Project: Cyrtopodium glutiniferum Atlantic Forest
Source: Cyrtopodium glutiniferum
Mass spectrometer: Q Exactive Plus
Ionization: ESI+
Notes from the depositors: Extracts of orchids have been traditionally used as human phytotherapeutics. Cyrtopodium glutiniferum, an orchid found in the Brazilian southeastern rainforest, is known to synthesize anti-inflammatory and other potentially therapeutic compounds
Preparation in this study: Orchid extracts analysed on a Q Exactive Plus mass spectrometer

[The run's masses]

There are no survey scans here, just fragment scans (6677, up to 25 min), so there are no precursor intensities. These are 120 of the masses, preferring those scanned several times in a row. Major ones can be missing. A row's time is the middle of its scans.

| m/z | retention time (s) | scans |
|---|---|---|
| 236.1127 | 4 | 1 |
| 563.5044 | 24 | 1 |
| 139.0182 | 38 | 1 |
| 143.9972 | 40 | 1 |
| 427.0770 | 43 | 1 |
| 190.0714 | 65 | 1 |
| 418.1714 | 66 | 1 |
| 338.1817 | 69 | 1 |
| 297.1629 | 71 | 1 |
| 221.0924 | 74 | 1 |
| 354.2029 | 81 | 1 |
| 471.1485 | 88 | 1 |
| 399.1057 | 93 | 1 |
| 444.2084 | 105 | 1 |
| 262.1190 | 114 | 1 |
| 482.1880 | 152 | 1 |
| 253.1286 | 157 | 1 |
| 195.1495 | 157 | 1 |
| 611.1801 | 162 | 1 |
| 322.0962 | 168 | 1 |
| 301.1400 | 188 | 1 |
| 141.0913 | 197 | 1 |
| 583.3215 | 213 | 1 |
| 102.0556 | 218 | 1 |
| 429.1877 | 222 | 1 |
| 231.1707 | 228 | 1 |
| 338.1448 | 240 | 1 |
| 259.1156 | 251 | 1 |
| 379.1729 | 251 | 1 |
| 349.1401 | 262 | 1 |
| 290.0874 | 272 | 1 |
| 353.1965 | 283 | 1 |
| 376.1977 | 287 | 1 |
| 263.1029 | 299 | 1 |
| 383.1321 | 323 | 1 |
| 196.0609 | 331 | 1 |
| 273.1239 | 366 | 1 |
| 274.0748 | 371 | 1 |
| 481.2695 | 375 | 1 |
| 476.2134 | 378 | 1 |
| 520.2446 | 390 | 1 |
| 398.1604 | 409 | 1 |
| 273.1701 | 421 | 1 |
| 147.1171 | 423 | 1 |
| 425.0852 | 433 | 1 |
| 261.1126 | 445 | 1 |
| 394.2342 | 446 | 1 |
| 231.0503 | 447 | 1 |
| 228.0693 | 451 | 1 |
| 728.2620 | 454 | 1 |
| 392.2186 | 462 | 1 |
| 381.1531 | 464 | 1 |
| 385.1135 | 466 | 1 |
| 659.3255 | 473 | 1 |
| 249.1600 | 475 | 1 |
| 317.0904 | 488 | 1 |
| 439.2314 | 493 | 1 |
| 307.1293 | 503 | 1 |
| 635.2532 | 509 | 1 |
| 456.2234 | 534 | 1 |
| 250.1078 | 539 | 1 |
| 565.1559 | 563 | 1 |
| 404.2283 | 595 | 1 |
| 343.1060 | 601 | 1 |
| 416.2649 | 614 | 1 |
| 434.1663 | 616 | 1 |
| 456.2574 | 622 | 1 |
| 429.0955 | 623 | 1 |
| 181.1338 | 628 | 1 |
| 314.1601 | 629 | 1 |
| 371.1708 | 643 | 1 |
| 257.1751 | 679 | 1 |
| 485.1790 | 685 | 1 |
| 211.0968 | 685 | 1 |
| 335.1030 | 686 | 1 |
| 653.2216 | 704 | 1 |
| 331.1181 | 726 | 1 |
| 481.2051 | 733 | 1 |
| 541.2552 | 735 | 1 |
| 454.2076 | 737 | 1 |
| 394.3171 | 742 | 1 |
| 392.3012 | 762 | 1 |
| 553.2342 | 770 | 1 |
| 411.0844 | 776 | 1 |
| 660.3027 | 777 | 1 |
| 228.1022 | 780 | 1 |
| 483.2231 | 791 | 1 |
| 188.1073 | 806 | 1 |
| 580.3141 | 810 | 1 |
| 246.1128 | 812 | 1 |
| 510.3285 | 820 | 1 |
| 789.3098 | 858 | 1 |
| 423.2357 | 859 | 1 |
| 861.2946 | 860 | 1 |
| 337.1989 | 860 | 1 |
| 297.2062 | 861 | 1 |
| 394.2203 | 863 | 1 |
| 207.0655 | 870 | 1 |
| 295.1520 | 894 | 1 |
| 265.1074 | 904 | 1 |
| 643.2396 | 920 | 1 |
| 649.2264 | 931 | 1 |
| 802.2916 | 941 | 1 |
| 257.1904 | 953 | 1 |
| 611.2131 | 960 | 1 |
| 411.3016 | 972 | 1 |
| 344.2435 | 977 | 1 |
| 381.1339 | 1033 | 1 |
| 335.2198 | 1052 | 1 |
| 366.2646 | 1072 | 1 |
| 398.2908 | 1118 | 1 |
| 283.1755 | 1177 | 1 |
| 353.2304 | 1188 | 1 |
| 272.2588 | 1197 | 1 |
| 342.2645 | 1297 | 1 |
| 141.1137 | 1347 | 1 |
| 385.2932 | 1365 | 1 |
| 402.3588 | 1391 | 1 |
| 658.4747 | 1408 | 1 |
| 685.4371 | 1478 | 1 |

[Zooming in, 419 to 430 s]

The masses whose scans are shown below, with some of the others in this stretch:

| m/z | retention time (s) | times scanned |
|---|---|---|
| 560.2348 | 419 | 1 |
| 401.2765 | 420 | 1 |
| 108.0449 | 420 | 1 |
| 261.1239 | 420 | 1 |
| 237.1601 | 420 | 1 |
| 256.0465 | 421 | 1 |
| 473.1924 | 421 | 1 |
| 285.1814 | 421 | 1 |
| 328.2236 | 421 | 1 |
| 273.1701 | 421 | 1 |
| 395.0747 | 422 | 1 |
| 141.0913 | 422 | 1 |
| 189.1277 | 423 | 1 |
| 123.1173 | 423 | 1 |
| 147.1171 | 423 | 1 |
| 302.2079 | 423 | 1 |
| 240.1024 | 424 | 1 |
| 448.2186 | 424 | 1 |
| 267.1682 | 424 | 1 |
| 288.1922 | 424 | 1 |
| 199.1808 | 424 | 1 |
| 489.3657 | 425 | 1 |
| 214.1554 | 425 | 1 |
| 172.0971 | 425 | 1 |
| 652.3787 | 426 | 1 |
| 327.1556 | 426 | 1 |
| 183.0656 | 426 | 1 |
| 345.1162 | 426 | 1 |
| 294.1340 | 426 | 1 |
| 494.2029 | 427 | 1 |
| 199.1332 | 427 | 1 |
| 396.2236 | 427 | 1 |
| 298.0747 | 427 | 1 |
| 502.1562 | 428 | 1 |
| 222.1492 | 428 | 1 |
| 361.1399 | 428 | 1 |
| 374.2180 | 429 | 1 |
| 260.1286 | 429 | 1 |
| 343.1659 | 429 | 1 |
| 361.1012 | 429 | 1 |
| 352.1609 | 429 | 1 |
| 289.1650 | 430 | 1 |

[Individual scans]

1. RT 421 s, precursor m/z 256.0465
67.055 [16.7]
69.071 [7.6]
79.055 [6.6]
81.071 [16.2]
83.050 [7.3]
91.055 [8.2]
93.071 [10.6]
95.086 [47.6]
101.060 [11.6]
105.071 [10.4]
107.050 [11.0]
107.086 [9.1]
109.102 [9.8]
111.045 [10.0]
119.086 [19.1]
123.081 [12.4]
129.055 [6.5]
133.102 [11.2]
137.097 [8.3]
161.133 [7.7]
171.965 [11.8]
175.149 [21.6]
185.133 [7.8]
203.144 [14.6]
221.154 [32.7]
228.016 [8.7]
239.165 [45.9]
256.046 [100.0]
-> Precursor loses C2H4 to 228.016. Small ions: 129.055 C6H9O3+, 111.045 C6H7O2+, 83.050 C5H7O+. Formula: undetermined. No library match.

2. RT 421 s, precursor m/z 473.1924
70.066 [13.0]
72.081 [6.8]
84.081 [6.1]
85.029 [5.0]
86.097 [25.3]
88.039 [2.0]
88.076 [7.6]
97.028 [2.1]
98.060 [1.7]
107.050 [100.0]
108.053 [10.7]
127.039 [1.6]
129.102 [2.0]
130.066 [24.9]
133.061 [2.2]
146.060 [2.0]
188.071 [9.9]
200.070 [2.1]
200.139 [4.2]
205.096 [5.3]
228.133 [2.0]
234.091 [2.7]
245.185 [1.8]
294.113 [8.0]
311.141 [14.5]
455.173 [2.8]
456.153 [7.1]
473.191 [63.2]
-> Precursor loses C6H10O5 to 311.141. Small ions: 130.066 C9H8N+, 107.050 C7H7O+, 88.076 C4H10NO+, 86.097 C5H12N+, 84.081 C5H10N+, 72.081 C4H10N+, 70.066 C4H8N+. Commonly read as 130.066 (indole methylene), 86.097 (leucine or isoleucine immonium), though other structures fit. Formula: undetermined. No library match.

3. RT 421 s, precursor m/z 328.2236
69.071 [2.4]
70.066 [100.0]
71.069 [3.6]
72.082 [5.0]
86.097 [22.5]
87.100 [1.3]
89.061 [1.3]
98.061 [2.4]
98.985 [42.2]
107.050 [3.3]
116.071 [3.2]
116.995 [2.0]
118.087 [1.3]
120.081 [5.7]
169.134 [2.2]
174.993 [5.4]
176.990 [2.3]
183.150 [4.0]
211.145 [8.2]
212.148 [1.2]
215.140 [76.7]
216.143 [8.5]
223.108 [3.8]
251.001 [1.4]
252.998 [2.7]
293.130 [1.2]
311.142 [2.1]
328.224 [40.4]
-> Ion C16H30N3O4+, likely [M+H]+ of C16H29N3O4; structure open. Estimated probability 0.96.
Fragment ions:
  328.224 = C16H30N3O4+ precursor
  215.140 = C10H19N2O3+
  211.145 = C11H19N2O2+
  120.081 = C8H10N+
  86.097 = C5H12N+
  72.082 = C4H10N+
  70.066 = C4H8N+
Possible structures for C16H29N3O4 [M+H]+ (probability):
  0.28 Ile-Pro-Val, CCC(C)C(N)C(=O)N1CCCC1C(=O)NC(C(=O)O)C(C)C
  0.10 Leu-Pro-Val, CC(C)CC(N)C(=O)N1CCCC1C(=O)NC(C(=O)O)C(C)C
  0.03 CCC(C)C(NC(=O)C1CCCN1C(=O)C(N)C(C)C)C(=O)O
  0.59 something else

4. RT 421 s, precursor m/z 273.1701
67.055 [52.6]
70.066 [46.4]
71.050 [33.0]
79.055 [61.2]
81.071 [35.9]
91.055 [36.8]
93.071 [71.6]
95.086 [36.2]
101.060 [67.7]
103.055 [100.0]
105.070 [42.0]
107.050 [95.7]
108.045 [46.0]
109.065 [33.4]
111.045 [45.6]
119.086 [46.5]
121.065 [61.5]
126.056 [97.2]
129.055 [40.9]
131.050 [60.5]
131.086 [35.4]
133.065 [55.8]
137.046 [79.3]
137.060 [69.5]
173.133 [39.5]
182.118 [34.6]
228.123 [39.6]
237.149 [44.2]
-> Precursor loses 2 H2O to 237.149. Small ions: 137.046 C5H5N4O+, 129.055 C6H9O3+, 111.045 C6H7O2+, 109.065 C7H9O+, 108.045 C6H6NO+, 101.060 C5H9O2+, 95.086 C7H11+, 93.071 C7H9+, 81.071 C6H9+, 79.055 C6H7+, 71.050 C4H7O+, 67.055 C5H7+. Formula: undetermined. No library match.

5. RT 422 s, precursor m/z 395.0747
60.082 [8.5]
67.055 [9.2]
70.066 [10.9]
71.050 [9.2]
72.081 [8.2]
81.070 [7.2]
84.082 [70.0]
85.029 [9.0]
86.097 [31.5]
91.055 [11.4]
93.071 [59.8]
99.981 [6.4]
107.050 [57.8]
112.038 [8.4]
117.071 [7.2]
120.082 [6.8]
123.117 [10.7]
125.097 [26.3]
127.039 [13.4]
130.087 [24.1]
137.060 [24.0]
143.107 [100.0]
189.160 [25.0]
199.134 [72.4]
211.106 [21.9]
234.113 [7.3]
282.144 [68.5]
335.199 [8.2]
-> Small ions: 143.107 C8H15O2+, 130.087 C6H12NO2+, 127.039 C6H7O3+, 125.097 C8H13O+, 123.117 C9H15+, 117.071 C9H9+, 107.050 C7H7O+, 93.071 C7H9+, 91.055 C7H7+, 86.097 C5H12N+, 85.029 C4H5O2+, 84.082 C5H10N+, 81.070 C6H9+, 72.081 C4H10N+, 71.050 C4H7O+, 70.066 C4H8N+, 67.055 C5H7+. Commonly read as 86.097 (leucine or isoleucine immonium), 84.082 (lysine or pipecolate immonium), though other structures fit. Formula: undetermined. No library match.

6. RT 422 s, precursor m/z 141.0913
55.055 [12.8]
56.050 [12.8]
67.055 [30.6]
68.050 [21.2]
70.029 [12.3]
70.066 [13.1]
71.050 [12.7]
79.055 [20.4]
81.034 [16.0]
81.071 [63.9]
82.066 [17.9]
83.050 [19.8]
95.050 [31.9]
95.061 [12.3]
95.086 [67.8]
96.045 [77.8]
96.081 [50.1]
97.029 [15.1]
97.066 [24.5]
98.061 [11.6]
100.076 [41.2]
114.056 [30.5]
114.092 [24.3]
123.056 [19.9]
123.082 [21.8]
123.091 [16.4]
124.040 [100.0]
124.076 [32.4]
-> Precursor loses H2O to 123.082, CH2O2 to 95.086, C2H6O to 95.050, C2H4O2 to 81.071. Small ions: 100.076 C5H10NO+, 98.061 C5H8NO+, 97.066 C6H9O+, 97.029 C5H5O2+, 96.081 C6H10N+, 96.045 C5H6NO+, 95.086 C7H11+, 95.061 C5H7N2+, 95.050 C6H7O+, 83.050 C5H7O+, 81.071 C6H9+, 81.034 C5H5O+, 79.055 C6H7+, 71.050 C4H7O+, 70.066 C4H8N+, 70.029 C3H4NO+, 68.050 C4H6N+, 67.055 C5H7+. Formula: undetermined. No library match.

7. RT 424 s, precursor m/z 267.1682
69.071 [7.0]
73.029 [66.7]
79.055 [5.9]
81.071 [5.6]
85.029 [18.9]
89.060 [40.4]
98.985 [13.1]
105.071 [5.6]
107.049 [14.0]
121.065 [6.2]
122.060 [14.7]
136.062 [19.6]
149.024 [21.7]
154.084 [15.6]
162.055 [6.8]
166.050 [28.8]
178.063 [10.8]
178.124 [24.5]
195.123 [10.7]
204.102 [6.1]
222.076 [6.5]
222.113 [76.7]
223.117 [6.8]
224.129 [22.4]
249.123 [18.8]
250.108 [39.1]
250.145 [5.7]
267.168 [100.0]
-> Ion formula probably C12H24N2NaO3+. This ion alone may not settle the call.

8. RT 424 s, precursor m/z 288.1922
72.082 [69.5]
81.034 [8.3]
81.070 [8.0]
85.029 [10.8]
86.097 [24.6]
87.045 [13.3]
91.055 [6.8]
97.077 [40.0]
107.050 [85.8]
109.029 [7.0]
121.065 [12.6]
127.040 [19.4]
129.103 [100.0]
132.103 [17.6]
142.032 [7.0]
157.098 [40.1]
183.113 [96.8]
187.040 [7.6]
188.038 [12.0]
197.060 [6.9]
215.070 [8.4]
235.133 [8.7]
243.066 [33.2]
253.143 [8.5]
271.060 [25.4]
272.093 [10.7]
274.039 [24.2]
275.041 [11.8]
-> Small ions: 157.098 C7H13N2O2+, 132.103 C6H14NO2+, 129.103 C6H13N2O+, 127.040 C6H7O3+, 121.065 C8H9O+, 109.029 C6H5O2+, 107.050 C7H7O+, 97.077 C5H9N2+, 91.055 C7H7+, 87.045 C4H7O2+, 86.097 C5H12N+, 85.029 C4H5O2+, 81.070 C6H9+, 81.034 C5H5O+, 72.082 C4H10N+. Commonly read as 86.097 (leucine or isoleucine immonium), though other structures fit. Ranked ion formulas (unconfirmed): C13H26N3O4+ 0.33. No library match.

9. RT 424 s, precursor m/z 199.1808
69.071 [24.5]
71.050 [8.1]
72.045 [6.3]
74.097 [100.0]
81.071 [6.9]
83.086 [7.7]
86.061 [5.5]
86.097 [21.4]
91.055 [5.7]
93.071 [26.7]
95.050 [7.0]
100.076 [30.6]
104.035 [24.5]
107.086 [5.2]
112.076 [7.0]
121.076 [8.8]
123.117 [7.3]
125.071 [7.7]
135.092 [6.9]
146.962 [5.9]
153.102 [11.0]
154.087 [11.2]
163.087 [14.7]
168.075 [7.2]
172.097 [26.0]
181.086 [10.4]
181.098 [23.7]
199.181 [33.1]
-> Ion C11H23N2O+, likely [M+H]+ of C11H22N2O; structure open. Estimated probability 0.78.
Fragment ions:
  199.181 = C11H23N2O+ precursor
  123.117 = C9H15+ loss of C2H8N2O
  112.076 = C6H10NO+ loss of C5H13N
  107.086 = C8H11+
  100.076 = C5H10NO+ loss of C6H13N
  95.050 = C6H7O+
  93.071 = C7H9+
  91.055 = C7H7+
  86.097 = C5H12N+
  86.061 = C4H8NO+
  83.086 = C6H11+
  81.071 = C6H9+
  74.097 = C4H12N+
  72.045 = C3H6NO+
  71.050 = C4H7O+
  69.071 = C5H9+

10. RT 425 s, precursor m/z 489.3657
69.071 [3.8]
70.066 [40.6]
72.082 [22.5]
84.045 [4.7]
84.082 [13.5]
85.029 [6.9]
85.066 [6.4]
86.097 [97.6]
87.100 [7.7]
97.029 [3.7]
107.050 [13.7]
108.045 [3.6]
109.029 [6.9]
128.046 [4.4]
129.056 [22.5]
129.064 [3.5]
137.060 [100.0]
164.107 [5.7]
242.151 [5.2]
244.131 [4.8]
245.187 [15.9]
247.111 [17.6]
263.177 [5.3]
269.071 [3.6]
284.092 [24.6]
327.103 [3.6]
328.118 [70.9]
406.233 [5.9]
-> Small ions: 129.056 C6H9O3+, 109.029 C6H5O2+, 107.050 C7H7O+, 86.097 C5H12N+, 85.066 C5H9O+, 85.029 C4H5O2+, 84.082 C5H10N+, 70.066 C4H8N+. Commonly read as 86.097 (leucine or isoleucine immonium), 70.066 (proline immonium), though other structures fit. Formula: undetermined. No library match.

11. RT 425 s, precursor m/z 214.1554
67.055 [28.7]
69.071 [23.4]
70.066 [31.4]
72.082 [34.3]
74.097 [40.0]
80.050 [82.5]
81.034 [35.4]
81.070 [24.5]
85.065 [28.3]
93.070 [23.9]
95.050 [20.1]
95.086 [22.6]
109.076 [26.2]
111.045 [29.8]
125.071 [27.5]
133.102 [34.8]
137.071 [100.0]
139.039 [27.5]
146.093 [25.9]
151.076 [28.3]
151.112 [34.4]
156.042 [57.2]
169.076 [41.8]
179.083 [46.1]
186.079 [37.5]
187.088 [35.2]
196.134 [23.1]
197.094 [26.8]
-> Precursor loses C5H8 to 146.093. Small ions: 146.093 C5H12N3O2+, 133.102 C10H13+, 125.071 C6H9N2O+, 111.045 C6H7O2+, 109.076 C6H9N2+, 95.086 C7H11+, 95.050 C6H7O+, 93.070 C7H9+, 85.065 C5H9O+, 81.070 C6H9+, 81.034 C5H5O+, 80.050 C5H6N+, 74.097 C4H12N+, 69.071 C5H9+, 67.055 C5H7+. Formula: undetermined. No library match.

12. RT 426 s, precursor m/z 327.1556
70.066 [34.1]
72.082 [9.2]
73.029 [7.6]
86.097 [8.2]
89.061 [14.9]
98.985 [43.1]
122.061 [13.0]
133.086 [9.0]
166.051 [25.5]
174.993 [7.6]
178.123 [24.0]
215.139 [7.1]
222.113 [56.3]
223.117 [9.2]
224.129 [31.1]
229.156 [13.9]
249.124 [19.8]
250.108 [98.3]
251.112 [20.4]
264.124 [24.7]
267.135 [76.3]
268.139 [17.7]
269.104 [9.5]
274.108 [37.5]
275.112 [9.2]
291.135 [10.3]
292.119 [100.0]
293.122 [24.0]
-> Ion formula probably C15H23N2O6+. Estimated probability 0.52.
Fragment ions:
  291.135 = C15H19N2O4+ loss of 2 H2O
  269.104 = C13H17O6+ loss of C2H6N2
  267.135 = C13H19N2O4+ loss of C2H4O2
  264.124 = C14H18NO4+ loss of CH5NO2
  250.108 = C13H16NO4+ loss of C2H7NO2
  249.124 = C13H17N2O3+ loss of C2H6O3
  229.156 = C11H21N2O3+ loss of C4H2O3
  224.129 = C12H18NO3+
  222.113 = C12H16NO3+
  178.123 = C11H16NO+
  166.051 = C8H8NO3+
  133.086 = C6H13O3+
  122.061 = C7H8NO+
  89.061 = C4H9O2+
  86.097 = C5H12N+
  73.029 = C3H5O2+
  72.082 = C4H10N+
  70.066 = C4H8N+

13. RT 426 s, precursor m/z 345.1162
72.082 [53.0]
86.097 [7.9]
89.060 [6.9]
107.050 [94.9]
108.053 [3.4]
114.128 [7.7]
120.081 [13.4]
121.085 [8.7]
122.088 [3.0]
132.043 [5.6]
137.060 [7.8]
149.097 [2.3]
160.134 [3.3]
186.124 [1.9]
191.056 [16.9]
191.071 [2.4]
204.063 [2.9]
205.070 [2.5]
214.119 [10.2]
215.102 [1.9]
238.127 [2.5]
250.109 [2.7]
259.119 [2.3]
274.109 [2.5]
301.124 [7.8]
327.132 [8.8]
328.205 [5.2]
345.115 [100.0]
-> Small ions: 120.081 C8H10N+, 114.128 C7H16N+, 107.050 C7H7O+, 89.060 C4H9O2+, 86.097 C5H12N+, 72.082 C4H10N+. Formula: undetermined. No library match.

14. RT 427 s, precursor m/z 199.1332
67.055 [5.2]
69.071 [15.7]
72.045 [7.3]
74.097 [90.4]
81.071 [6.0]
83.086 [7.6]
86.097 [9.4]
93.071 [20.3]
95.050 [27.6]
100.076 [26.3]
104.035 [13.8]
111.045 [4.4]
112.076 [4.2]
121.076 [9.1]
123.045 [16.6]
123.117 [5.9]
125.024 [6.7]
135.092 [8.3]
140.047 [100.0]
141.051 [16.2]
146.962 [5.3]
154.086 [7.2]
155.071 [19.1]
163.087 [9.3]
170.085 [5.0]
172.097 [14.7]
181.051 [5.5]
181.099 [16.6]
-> Ion C11H19O3+, likely [M+H]+ of C11H18O3; structure open.

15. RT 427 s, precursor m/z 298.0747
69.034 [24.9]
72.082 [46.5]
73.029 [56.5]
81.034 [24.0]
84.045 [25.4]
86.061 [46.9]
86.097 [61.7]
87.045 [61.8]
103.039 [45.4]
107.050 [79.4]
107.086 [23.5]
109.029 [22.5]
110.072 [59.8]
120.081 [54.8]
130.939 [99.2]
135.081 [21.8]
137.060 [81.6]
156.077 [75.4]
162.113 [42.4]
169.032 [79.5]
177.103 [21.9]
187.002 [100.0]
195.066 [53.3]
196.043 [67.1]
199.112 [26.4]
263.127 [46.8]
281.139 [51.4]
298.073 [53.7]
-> The ion is C13H16NO5S+. This scan alone may not settle the call. Estimated probability 0.92.
Fragment ions:
  298.073 = C13H16NO5S+ precursor
  196.043 = C9H10NO2S+
  195.066 = C10H11O4+
  169.032 = C8H9O2S+
  137.060 = C8H9O2+
  135.081 = C9H11O+
  120.081 = C8H10N+
  109.029 = C6H5O2+
  107.086 = C8H11+
  107.050 = C7H7O+
  103.039 = C4H7O3+
  87.045 = C4H7O2+
  86.097 = C5H12N+
  86.061 = C4H8NO+
  84.045 = C4H6NO+
  81.034 = C5H5O+
  73.029 = C3H5O2+
  72.082 = C4H10N+
  69.034 = C4H5O+

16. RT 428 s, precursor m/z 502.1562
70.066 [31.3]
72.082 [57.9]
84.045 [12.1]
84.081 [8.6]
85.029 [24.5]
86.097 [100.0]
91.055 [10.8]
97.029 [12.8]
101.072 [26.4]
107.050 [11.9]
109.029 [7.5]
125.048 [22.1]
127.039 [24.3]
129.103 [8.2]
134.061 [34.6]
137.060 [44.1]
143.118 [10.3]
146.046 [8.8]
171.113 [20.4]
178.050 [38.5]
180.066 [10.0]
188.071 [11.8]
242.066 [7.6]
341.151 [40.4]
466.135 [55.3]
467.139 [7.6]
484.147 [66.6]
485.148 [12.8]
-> Ion C21H28NO13+, likely [M+H]+ of C21H27NO13; structure open. Estimated probability 0.83.
Fragment ions:
  484.147 = C21H26NO12+ loss of H2O
  466.135 = C21H24NO11+ loss of 2 H2O
  188.071 = C11H10NO2+
  180.066 = C9H10NO3+
  178.050 = C9H8NO3+
  146.046 = C5H8NO4+
  137.060 = C8H9O2+
  134.061 = C8H8NO+
  127.039 = C6H7O3+
  125.048 = C6H7NO2+•
  109.029 = C6H5O2+
  107.050 = C7H7O+
  97.029 = C5H5O2+
  91.055 = C7H7+
  86.097 = C5H12N+
  85.029 = C4H5O2+
  84.081 = C5H10N+
  84.045 = C4H6NO+
  72.082 = C4H10N+
  70.066 = C4H8N+

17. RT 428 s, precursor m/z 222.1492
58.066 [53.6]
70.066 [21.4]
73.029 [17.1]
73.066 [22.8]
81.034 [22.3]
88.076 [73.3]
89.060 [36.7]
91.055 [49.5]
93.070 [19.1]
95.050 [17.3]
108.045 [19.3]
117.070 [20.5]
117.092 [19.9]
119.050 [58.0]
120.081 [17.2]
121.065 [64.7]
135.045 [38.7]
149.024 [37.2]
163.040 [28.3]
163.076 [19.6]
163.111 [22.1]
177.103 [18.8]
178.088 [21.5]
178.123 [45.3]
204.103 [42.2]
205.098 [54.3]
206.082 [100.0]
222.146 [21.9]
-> Ion formula probably C13H20NO2+. Estimated probability 0.67.
Fragment ions:
  178.123 = C11H16NO+ loss of C2H4O
  178.088 = C10H12NO2+ loss of C3H8
  163.076 = C10H11O2+ loss of C3H9N
  135.045 = C8H7O2+ loss of C5H13N
  121.065 = C8H9O+
  120.081 = C8H10N+
  119.050 = C8H7O+
  117.092 = C6H13O2+
  117.070 = C9H9+
  108.045 = C6H6NO+
  95.050 = C6H7O+
  93.070 = C7H9+
  91.055 = C7H7+
  88.076 = C4H10NO+
  81.034 = C5H5O+
  73.066 = C4H9O+
  73.029 = C3H5O2+
  70.066 = C4H8N+
  58.066 = C3H8N+

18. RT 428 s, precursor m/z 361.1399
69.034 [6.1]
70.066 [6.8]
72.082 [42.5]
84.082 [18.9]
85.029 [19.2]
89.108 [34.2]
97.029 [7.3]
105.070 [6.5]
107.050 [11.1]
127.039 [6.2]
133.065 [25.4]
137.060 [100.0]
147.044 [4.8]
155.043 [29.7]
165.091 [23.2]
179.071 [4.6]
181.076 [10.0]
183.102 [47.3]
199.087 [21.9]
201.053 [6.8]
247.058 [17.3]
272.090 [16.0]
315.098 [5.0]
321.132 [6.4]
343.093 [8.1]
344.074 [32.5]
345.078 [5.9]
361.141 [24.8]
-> Ion formula probably C18H21N2O6+. The call may need more than this one scan. Estimated probability 0.59.
Fragment ions:
  361.141 = C18H21N2O6+ precursor
  199.087 = C12H11N2O+
  183.102 = C10H15O3+
  181.076 = C12H9N2+
  179.071 = C10H11O3+
  165.091 = C10H13O2+
  147.044 = C9H7O2+
  137.060 = C8H9O2+
  133.065 = C9H9O+
  127.039 = C6H7O3+
  107.050 = C7H7O+
  105.070 = C8H9+
  97.029 = C5H5O2+
  89.108 = C4H13N2+
  85.029 = C4H5O2+
  84.082 = C5H10N+
  72.082 = C4H10N+
  70.066 = C4H8N+
  69.034 = C4H5O+

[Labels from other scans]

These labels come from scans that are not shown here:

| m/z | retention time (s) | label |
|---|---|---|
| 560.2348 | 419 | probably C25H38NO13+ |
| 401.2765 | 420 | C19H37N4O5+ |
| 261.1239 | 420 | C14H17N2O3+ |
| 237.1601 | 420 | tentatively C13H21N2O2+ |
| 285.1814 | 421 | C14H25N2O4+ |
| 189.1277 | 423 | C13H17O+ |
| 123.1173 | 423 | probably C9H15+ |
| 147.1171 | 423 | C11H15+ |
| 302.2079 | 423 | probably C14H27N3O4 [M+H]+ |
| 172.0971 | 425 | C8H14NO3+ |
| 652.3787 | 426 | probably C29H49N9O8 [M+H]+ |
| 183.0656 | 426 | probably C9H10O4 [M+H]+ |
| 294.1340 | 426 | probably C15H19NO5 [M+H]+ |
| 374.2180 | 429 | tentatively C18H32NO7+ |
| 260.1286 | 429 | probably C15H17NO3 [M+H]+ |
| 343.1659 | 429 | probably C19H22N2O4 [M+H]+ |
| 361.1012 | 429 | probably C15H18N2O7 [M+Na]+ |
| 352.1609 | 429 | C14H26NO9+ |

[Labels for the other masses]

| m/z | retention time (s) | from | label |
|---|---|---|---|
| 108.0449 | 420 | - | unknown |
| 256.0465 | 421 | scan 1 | unknown |
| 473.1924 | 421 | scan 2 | unknown |
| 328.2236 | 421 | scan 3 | probably C16H29N3O4 [M+H]+ |
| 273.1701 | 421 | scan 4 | unknown |
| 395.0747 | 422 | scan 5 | unknown |
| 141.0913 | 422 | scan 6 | unknown |
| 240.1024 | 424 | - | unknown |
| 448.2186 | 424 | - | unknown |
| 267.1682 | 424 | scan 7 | tentatively C12H24N2NaO3+ |
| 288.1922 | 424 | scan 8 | unknown |
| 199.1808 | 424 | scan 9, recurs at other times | probably C11H22N2O [M+H]+ (perhaps background, or a peak's tail) |
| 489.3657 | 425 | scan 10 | unknown |
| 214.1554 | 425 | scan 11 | unknown |
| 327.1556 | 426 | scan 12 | tentatively C15H23N2O6+ |
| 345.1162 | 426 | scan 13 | unknown |
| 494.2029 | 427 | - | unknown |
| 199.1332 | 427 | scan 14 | probably C11H18O3 [M+H]+ |
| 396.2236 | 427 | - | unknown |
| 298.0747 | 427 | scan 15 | probably C13H16NO5S+ |
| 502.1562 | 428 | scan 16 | probably C21H27NO13 [M+H]+ |
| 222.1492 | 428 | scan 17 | tentatively C13H20NO2+ |
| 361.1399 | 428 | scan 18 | tentatively C18H21N2O6+ |
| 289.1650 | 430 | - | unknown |